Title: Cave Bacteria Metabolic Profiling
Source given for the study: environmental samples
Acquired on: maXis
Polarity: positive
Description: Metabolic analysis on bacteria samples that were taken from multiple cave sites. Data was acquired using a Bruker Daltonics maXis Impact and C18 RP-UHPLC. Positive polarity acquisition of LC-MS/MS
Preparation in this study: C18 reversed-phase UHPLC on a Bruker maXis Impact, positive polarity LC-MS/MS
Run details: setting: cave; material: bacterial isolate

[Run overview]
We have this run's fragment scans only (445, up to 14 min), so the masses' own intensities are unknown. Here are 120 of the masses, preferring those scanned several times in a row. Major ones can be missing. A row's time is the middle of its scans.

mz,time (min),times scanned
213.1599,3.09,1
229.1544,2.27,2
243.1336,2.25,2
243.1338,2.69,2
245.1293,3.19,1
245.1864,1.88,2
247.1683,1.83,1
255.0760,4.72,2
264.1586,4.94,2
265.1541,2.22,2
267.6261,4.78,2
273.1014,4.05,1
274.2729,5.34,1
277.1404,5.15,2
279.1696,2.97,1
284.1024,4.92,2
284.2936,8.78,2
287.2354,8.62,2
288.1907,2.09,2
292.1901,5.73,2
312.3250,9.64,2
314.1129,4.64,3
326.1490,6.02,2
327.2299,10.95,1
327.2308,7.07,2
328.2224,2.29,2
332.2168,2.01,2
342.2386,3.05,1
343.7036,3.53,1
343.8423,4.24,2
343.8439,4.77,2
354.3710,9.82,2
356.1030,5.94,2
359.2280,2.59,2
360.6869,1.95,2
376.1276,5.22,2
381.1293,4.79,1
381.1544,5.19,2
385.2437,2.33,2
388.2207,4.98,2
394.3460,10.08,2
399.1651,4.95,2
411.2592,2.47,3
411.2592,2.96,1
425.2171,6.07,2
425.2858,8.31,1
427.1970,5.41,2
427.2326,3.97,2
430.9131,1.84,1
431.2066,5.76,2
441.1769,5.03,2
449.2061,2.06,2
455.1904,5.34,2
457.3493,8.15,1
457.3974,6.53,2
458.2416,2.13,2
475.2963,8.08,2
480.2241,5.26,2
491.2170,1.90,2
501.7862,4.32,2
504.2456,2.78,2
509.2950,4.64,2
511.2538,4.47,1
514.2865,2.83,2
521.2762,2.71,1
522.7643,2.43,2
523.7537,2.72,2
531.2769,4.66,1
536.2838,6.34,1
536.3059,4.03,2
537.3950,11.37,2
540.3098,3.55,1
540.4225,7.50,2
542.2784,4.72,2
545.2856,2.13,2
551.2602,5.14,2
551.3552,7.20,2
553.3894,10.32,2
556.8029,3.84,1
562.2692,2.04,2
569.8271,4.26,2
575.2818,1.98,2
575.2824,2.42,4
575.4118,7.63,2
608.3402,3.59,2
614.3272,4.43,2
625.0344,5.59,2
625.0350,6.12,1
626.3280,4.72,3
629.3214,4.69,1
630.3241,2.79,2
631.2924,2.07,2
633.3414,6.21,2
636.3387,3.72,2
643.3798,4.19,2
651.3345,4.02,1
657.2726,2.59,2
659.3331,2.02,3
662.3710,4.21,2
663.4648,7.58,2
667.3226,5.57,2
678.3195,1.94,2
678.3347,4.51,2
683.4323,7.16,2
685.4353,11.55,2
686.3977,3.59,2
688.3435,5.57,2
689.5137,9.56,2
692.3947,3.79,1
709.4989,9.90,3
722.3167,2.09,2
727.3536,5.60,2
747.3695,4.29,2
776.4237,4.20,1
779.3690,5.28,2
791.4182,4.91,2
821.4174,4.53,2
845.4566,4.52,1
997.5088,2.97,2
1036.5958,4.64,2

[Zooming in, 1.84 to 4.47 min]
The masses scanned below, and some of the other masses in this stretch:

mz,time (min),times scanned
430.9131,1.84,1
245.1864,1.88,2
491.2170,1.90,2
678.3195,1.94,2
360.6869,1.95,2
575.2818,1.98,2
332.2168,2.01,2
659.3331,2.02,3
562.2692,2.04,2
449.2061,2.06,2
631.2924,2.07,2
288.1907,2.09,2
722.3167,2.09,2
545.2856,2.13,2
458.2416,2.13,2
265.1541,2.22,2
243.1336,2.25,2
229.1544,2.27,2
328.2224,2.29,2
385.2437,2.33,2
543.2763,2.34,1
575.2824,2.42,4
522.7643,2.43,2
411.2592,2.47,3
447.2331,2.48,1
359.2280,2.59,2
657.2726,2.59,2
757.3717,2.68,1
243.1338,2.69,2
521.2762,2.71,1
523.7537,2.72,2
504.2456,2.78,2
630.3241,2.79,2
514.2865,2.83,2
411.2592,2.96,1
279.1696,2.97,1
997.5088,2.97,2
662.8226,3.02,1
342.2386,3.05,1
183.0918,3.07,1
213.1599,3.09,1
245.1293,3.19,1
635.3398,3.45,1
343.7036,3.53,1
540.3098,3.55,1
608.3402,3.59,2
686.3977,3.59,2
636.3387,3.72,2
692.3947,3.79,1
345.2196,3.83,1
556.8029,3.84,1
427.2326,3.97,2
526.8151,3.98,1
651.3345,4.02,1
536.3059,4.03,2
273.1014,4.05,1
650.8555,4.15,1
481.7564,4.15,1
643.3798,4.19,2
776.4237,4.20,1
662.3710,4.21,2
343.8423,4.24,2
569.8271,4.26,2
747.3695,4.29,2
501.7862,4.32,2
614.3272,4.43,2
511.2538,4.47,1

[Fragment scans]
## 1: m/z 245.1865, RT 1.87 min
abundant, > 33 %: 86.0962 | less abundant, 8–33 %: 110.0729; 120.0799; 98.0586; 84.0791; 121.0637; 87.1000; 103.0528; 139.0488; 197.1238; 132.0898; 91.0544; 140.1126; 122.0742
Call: By mass alone: 86.0962 C5H12N+, 84.0791 C5H10N+. Possible markers: 86.0962 (leucine or isoleucine immonium), 84.0791 (lysine or pipecolate immonium). Tentative formulas, best first: C12H25N2O3+ 0.38.

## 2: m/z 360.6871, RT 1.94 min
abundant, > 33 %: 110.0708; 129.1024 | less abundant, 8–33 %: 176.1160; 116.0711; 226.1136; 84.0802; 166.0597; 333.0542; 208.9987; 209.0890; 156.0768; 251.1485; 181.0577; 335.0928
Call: By mass alone: 116.0711 C5H10NO2+, 84.0802 C5H10N+. Possible markers: 84.0802 (lysine or pipecolate immonium).

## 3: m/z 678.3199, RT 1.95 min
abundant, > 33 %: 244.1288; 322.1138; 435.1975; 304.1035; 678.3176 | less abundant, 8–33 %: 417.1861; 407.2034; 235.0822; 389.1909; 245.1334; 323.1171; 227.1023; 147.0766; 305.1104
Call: Ion formula probably C29H44N9O10+.

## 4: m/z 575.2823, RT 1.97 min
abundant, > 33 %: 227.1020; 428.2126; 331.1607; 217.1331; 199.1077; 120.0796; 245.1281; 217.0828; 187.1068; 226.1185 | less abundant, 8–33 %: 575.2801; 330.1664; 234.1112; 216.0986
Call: Peaks explained: 245.1281 C14H17N2O2+, 217.1331 C13H17N2O+, 199.1077 C9H15N2O3+, 120.0796 C8H10N+. Tentatively NC(=O)CCC(NC(=O)C1CCCN1C(=O)C1CCCN1C(=O)C(N)Cc1ccccc1)C(=O)NC(CO)C(=O)O or a related isomer (C27H38N6O8, [M+H]+). Likely class: Polypeptides.

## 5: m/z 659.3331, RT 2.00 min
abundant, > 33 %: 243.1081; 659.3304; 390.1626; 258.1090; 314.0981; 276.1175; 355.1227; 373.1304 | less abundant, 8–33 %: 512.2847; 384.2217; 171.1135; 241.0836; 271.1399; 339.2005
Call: Fragment formulas: 373.1304 C9H21N6O10+, 171.1135 C8H15N2O2+. C27H47N8O11+; most likely C27H46N8O11 as [M+H]+. No structure assigned.
Candidates for C27H46N8O11 [M+H]+, with the chance of each:
  CCC(C)C(N)C(=O)NCC(=O)NC(C(=O)NC(CC(N)=O)C(=O)NC(CCC(N)=O)C(=O)NC(CCC(=O)O)C(=O)O)C(C)C (in silico) (16%)
  other (84%)

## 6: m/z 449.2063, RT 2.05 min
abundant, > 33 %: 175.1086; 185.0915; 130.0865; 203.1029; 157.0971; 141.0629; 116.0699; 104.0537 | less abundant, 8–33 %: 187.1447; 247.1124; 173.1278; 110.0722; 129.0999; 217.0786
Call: Assigned ions: 185.0915 C8H13N2O3+, 175.1086 C7H15N2O3+. Tentatively CSCCC(NC(=O)C(NC(=O)C(N)C(C)O)C(C)O)C(=O)N1CCCC1C(=O)O or a related isomer (C18H32N4O7S, [M+H]+). Likely class: Carboxylic acids and derivatives.

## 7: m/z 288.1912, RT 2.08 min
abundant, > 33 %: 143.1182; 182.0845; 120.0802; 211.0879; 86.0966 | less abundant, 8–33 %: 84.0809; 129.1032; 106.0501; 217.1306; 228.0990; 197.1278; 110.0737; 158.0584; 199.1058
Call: Mass differences fit C3H9NO2 to 197.1278. C13H26N3O4+; most likely C13H25N3O4 as [M+H]+. No structure assigned. This scan alone may not settle the call.
Candidates for C13H25N3O4 [M+H]+, with the chance of each:
  Ile-Gly-Val, CCC(C)C(N)C(=O)NCC(=O)NC(C(=O)O)C(C)C (11%)
  Leu-Gly-Val, CC(C)CC(N)C(=O)NCC(=O)NC(C(=O)O)C(C)C (9%)
  other (80%)

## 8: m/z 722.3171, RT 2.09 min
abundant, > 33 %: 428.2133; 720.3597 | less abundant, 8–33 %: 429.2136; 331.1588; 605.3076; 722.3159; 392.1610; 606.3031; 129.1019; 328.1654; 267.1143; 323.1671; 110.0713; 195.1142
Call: C32H48N7O10S+; most likely C32H47N7O10S as [M+H]+. No structure assigned. This scan alone may not settle the call.
Candidates for C32H47N7O10S [M+H]+, with the chance of each:
  CS(=O)CCC(N)C(=O)NC(Cc1ccccc1)C(=O)N1CCCC1C(=O)N1CCCC1C(=O)NC(CCC(N)=O)C(=O)NC(CO)C(=O)O (in silico) (14%)
  other (86%)

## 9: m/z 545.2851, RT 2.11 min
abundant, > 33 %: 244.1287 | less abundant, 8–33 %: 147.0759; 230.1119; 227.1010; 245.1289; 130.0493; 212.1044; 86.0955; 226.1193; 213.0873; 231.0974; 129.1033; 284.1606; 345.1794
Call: By mass alone: 86.0955 C5H12N+.

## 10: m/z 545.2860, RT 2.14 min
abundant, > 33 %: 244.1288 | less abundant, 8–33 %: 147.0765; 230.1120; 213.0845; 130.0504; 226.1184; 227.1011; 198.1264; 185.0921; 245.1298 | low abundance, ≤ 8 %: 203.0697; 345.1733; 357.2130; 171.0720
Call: Ion formula probably C23H41N6O9+. This scan alone may not settle the call.
Candidates for C23H40N6O9 [M+H]+, with the chance of each:
  CC(C)C(NC(=O)C1CCCN1C(=O)C(NC(=O)C(CCC(N)=O)NC(=O)C(N)C(C)O)C(C)O)C(=O)O (in silico) (14%)
  other (86%)

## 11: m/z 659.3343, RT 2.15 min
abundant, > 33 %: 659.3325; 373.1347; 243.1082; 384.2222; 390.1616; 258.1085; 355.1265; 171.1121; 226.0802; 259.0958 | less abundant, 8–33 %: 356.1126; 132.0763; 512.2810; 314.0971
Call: C27H47N8O11+; most likely C27H46N8O11 as [M+H]+. No structure assigned.
Candidates for C27H46N8O11 [M+H]+, with the chance of each:
  CCC(C)C(N)C(=O)NCC(=O)NC(C(=O)NC(CC(N)=O)C(=O)NC(CCC(N)=O)C(=O)NC(CCC(=O)O)C(=O)O)C(C)C (in silico) (16%)
  other (84%)

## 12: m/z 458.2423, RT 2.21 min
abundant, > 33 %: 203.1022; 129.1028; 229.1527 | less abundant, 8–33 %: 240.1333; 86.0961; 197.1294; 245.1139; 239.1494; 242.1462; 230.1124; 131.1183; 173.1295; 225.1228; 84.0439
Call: By mass alone: 86.0961 C5H12N+. Possible markers: 86.0961 (leucine or isoleucine immonium).

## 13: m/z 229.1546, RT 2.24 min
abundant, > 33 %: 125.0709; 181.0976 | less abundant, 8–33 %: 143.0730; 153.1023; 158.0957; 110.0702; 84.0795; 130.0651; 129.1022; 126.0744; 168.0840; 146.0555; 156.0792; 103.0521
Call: Ion formula probably C11H21N2O3+. This scan alone may not settle the call.

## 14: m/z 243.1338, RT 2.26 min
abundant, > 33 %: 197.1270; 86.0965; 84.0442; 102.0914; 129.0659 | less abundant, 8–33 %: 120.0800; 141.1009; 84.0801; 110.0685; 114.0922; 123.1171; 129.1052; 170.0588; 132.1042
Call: Mass differences fit CH2O2 to 197.1270, C5H7NO3 to 114.0922. Peaks explained: 197.1270 C10H17N2O2+, 86.0965 C5H12N+, 84.0442 C4H6NO+. C11H19N2O4+; most likely C11H18N2O4 as [M+H]+. No structure assigned. Likely class: Carboxylic acids and derivatives.
Candidates for C11H18N2O4 [M+H]+, with the chance of each:
  Pyroglutamylleucine, CC(C)CC(NC(=O)C1CCC(=O)N1)C(=O)O (29%)
  2-[(5-oxopyrrolidine-2-carbonyl)amino]hexanoic acid, CCCCC(NC(=O)C1CCC(=O)N1)C(=O)O (6%)
  PyroglutamylIsoleucine, CCC(C)C(NC(=O)C1CCC(=O)N1)C(=O)O (4%)
  other (61%)

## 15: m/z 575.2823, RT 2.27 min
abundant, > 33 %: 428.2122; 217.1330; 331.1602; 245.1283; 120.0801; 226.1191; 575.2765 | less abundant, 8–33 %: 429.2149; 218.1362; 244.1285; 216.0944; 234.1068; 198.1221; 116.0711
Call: Fragments: 245.1283 C14H17N2O2+, 217.1330 C13H17N2O+. Likely NC(=O)CCC(NC(=O)C1CCCN1C(=O)C1CCCN1C(=O)C(N)Cc1ccccc1)C(=O)NC(CO)C(=O)O or a close isomer (C27H38N6O8, [M+H]+). Likely class: Polypeptides.

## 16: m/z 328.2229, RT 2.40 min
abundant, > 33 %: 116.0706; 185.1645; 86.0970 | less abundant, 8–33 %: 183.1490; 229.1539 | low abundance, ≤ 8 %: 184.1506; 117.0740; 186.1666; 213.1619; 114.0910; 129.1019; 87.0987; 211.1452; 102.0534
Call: C16H30N3O4+; most likely C16H29N3O4 as [M+H]+. No structure assigned. Likely class: Carboxylic acids and derivatives.
Candidates for C16H29N3O4 [M+H]+, with the chance of each:
  Val-Leu-Pro, CC(C)CC(NC(=O)C(N)C(C)C)C(=O)N1CCCC1C(=O)O (29%)
  Val-Ile-Pro, CCC(C)C(NC(=O)C(N)C(C)C)C(=O)N1CCCC1C(=O)O (15%)
  Ile-Val-Pro, CCC(C)C(N)C(=O)NC(C(=O)N1CCCC1C(=O)O)C(C)C (3%)
  Leu-Val-Pro, CC(C)CC(N)C(=O)NC(C(=O)N1CCCC1C(=O)O)C(C)C (3%)
  other (50%)

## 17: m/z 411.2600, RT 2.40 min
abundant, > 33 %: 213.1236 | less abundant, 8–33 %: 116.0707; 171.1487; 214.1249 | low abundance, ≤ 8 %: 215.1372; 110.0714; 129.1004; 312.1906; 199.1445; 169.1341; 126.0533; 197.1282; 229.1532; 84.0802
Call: Assigned ions: 213.1236 C10H17N2O3+, 171.1487 C9H19N2O+, 116.0707 C5H10NO2+. Likely CC(C)C(N)C(=O)NC(C(=O)N1CCCC1C(=O)N1CCCC1C(=O)O)C(C)C or a close isomer (C20H34N4O5, [M+H]+). Likely class: Polypeptides.

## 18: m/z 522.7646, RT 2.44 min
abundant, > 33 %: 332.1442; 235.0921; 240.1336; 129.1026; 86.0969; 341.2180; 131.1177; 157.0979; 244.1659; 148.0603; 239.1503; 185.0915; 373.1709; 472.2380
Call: By mass alone: 86.0969 C5H12N+. Possible markers: 86.0969 (leucine or isoleucine immonium).

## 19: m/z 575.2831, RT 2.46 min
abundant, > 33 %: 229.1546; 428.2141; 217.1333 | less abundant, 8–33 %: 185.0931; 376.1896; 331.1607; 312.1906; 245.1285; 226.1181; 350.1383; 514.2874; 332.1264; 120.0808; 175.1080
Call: Fragments: 245.1285 C14H17N2O2+, 229.1546 C11H21N2O3+, 217.1333 C13H17N2O+, 185.0931 C8H13N2O3+. Tentatively NC(=O)CCC(NC(=O)C1CCCN1C(=O)C1CCCN1C(=O)C(N)Cc1ccccc1)C(=O)NC(CO)C(=O)O or a related isomer (C27H38N6O8, [M+H]+). Likely class: Polypeptides.

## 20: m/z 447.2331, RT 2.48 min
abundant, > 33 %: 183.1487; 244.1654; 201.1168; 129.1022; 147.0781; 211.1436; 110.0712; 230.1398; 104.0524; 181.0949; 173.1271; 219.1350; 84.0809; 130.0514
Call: By mass alone: 84.0809 C5H10N+. Possible markers: 84.0809 (lysine or pipecolate immonium).

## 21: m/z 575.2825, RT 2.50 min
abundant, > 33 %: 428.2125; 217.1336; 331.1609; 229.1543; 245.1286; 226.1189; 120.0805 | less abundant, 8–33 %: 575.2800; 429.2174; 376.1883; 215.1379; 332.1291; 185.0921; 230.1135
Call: Fragments: 229.1543 C11H21N2O3+, 217.1336 C13H17N2O+. Tentatively NC(=O)CCC(NC(=O)C1CCCN1C(=O)C1CCCN1C(=O)C(N)Cc1ccccc1)C(=O)NC(CO)C(=O)O or a related isomer (C27H38N6O8, [M+H]+). Likely class: Polypeptides.

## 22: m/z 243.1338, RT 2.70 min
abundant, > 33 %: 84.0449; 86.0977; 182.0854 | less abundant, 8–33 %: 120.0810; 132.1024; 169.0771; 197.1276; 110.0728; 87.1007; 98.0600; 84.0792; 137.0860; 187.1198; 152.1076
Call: Mass differences fit CH2O2 to 197.1276. Ion formula probably C11H19N2O4+. Likely class: Carboxylic acids and derivatives.
Candidates for C11H18N2O4 [M+H]+, with the chance of each:
  Pyroglutamylleucine, CC(C)CC(NC(=O)C1CCC(=O)N1)C(=O)O (13%)
  other (87%)

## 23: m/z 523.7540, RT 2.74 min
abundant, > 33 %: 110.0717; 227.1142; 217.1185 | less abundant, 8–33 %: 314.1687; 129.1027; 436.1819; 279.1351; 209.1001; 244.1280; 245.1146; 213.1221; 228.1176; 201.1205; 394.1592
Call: No annotation.

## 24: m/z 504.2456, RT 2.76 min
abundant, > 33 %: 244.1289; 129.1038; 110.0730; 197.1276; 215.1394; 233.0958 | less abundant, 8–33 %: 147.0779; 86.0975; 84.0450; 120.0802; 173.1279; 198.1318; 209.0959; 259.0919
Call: By mass alone: 86.0975 C5H12N+, 84.0450 C4H6NO+. Possible markers: 86.0975 (leucine or isoleucine immonium), 84.0450 (glutamate or glutamine fragment).

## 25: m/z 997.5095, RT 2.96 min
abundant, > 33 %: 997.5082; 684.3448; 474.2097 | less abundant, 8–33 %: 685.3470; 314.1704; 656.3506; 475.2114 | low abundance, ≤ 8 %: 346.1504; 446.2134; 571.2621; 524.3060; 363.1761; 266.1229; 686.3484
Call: C46H69N12O13+; most likely C46H68N12O13 as [M+H]+. No structure assigned.
Candidates for C46H68N12O13 [M+H]+, with the chance of each:
  CC(C)CC(NC(=O)C1CCCN1C(=O)C(CCC(N)=O)NC(=O)C(Cc1cnc[nH]1)NC(=O)C1CCCN1C(=O)C1CCC(=O)N1)C(=O)N1CCCC1C(=O)N1CCCC1C(=O)NC(C(=O)O)C(C)O (in silico) (8%)
  CCC(C)C(NC(=O)C1CCCN1C(=O)C(CCC(N)=O)NC(=O)C(Cc1cnc[nH]1)NC(=O)C1CCCN1C(=O)C1CCC(=O)N1)C(=O)N1CCCC1C(=O)N1CCCC1C(=O)NC(C(=O)O)C(C)O (in silico) (3%)
  other (89%)

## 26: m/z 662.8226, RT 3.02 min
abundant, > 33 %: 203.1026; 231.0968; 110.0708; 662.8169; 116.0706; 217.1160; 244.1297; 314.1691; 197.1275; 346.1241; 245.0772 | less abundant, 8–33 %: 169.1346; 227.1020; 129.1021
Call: By mass alone: 116.0706 C5H10NO2+.

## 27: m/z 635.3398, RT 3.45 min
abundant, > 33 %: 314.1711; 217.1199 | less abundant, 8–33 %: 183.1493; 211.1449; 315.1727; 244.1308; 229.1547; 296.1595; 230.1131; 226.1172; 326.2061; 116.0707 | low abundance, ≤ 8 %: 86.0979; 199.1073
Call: Fragments: 314.1711 C14H24N3O5+, 229.1547 C11H21N2O3+, 211.1449 C11H19N2O2+, 183.1493 C10H19N2O+. C30H47N6O9+; most likely C30H46N6O9 as [M+H]+. No structure assigned.
Candidates for C30H46N6O9 [M+H]+, with the chance of each:
  CC(C)CC(NC(=O)C1CCCN1C(=O)C1CCC(=O)N1)C(=O)N1CCCC1C(=O)N1CCCC1C(=O)NC(C(=O)O)C(C)O (in silico) (13%)
  CCC(C)C(NC(=O)C1CCCN1C(=O)C1CCC(=O)N1)C(=O)N1CCCC1C(=O)N1CCCC1C(=O)NC(C(=O)O)C(C)O (in silico) (3%)
  other (84%)

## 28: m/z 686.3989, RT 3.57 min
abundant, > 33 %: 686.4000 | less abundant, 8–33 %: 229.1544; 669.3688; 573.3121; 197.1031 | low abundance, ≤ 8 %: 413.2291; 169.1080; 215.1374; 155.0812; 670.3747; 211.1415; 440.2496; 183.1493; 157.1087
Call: Mass differences fit NH3 to 669.3688. Fragments: 669.3688 C33H49N8O7+, 183.1493 C10H19N2O+, 169.1080 C7H13N4O+, 155.0812 C7H11N2O2+. Tentatively CCC(C)C(NC(=O)C1CCCN1C(=O)C(Cc1ccccc1)NC(=O)C1CCCN1C(=O)CNC(=O)C(N)CCCNC(=N)N)C(=O)O or a related isomer (C33H51N9O7, [M+H]+). Likely class: Polypeptides.

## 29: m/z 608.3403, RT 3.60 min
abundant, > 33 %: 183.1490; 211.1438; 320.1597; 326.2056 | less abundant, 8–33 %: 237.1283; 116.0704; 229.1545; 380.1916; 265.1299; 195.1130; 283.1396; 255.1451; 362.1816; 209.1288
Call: Peaks explained: 211.1438 C11H19N2O2+, 183.1490 C10H19N2O+, 116.0704 C5H10NO2+. C28H46N7O8+; most likely C28H45N7O8 as [M+H]+. No structure assigned.

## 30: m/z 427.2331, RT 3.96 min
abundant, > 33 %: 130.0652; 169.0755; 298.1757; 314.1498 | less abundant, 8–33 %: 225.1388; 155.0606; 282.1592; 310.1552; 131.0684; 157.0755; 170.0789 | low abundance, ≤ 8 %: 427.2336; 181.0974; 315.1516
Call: Tentative formulas, best first: C23H31N4O4+ 0.17.

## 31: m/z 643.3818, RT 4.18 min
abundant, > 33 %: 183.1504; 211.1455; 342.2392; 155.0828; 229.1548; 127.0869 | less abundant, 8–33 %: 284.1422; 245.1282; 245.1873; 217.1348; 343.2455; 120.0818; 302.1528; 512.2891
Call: Assigned ions: 229.1548 C11H21N2O3+, 211.1455 C11H19N2O2+, 183.1504 C10H19N2O+, 155.0828 C7H11N2O2+. C33H51N6O7+; most likely C33H50N6O7 as [M+H]+. No structure assigned. Likely class: Polypeptides.
Candidates for C33H50N6O7 [M+H]+, with the chance of each:
  CCC(C)C(NC(=O)C(NC(=O)C1CCCN1C(=O)C(Cc1ccccc1)NC(=O)C1CCCN1C(=O)CN)C(C)CC)C(=O)O (9%)
  CCC(C)C(NC(=O)C1CCCN1C(=O)C(Cc1ccccc1)NC(=O)C1CCCN1C(=O)CN)C(=O)NC(CC(C)C)C(=O)O (3%)
  other (88%)

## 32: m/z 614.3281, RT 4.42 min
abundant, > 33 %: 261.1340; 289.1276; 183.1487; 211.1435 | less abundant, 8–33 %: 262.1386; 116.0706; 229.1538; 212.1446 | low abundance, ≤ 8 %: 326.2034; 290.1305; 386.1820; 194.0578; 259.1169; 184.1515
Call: Assigned ions: 229.1538 C11H21N2O3+, 211.1435 C11H19N2O2+, 183.1487 C10H19N2O+, 116.0706 C5H10NO2+. Ion formula probably C30H44N7O7+.

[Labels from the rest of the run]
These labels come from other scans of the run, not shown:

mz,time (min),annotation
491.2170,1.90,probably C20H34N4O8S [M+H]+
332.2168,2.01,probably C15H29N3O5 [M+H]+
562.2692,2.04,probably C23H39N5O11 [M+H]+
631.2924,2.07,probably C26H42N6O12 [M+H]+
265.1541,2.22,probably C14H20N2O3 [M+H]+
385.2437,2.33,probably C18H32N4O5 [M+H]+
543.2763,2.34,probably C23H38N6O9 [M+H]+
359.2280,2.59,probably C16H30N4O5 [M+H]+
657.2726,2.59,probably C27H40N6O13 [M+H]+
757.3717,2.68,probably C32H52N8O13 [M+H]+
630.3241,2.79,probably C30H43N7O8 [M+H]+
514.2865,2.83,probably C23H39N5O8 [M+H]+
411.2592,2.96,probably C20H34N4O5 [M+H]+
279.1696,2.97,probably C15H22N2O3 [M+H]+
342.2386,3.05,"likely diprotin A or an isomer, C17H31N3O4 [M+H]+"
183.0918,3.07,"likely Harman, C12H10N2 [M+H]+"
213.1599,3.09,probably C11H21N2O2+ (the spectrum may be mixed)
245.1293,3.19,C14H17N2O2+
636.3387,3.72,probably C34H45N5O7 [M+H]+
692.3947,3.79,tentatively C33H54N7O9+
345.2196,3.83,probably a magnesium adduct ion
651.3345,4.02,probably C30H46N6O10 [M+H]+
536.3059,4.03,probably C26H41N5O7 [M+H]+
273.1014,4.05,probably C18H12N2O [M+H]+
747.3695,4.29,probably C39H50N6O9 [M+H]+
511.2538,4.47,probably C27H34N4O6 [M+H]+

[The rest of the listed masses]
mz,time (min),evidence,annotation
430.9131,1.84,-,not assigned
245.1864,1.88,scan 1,not assigned
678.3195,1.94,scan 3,tentatively C29H44N9O10+
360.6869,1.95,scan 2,not assigned
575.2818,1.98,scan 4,"tentatively NC(=O)CCC(NC(=O)C1CCCN1C(=O)C1CCCN1C(=O)C(N)Cc1ccccc1)C(=O)NC(CO)C(=O)O or an isomer, C27H38N6O8 [M+H]+"
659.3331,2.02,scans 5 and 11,probably C27H46N8O11 [M+H]+
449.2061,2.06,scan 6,"tentatively CSCCC(NC(=O)C(NC(=O)C(N)C(C)O)C(C)O)C(=O)N1CCCC1C(=O)O or an isomer, C18H32N4O7S [M+H]+"
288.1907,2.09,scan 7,probably C13H25N3O4 [M+H]+
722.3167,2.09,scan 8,probably C32H47N7O10S [M+H]+
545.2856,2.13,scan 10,tentatively C23H41N6O9+
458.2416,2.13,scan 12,not assigned
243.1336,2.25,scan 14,probably C11H18N2O4 [M+H]+
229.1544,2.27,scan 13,tentatively C11H21N2O3+
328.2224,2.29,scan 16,probably C16H29N3O4 [M+H]+
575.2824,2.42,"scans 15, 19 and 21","likely NC(=O)CCC(NC(=O)C1CCCN1C(=O)C1CCCN1C(=O)C(N)Cc1ccccc1)C(=O)NC(CO)C(=O)O or an isomer, C27H38N6O8 [M+H]+"
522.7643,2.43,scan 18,not assigned
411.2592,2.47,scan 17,"likely CC(C)C(N)C(=O)NC(C(=O)N1CCCC1C(=O)N1CCCC1C(=O)O)C(C)C or an isomer, C20H34N4O5 [M+H]+"
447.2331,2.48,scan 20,not assigned
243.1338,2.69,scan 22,tentatively C11H19N2O4+
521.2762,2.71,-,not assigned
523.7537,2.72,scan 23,not assigned
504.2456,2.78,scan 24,not assigned
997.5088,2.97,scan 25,probably C46H68N12O13 [M+H]+
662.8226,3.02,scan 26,not assigned
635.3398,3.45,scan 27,probably C30H46N6O9 [M+H]+
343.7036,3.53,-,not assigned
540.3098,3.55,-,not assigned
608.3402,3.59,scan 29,probably C28H45N7O8 [M+H]+
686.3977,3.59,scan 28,"tentatively CCC(C)C(NC(=O)C1CCCN1C(=O)C(Cc1ccccc1)NC(=O)C1CCCN1C(=O)CNC(=O)C(N)CCCNC(=N)N)C(=O)O or an isomer, C33H51N9O7 [M+H]+"
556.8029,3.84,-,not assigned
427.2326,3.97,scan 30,not assigned
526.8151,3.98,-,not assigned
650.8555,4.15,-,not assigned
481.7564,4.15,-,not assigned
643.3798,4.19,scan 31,probably C33H50N6O7 [M+H]+
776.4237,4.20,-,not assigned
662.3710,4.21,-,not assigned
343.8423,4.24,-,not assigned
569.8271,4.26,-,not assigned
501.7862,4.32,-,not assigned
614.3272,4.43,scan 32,tentatively C30H44N7O7+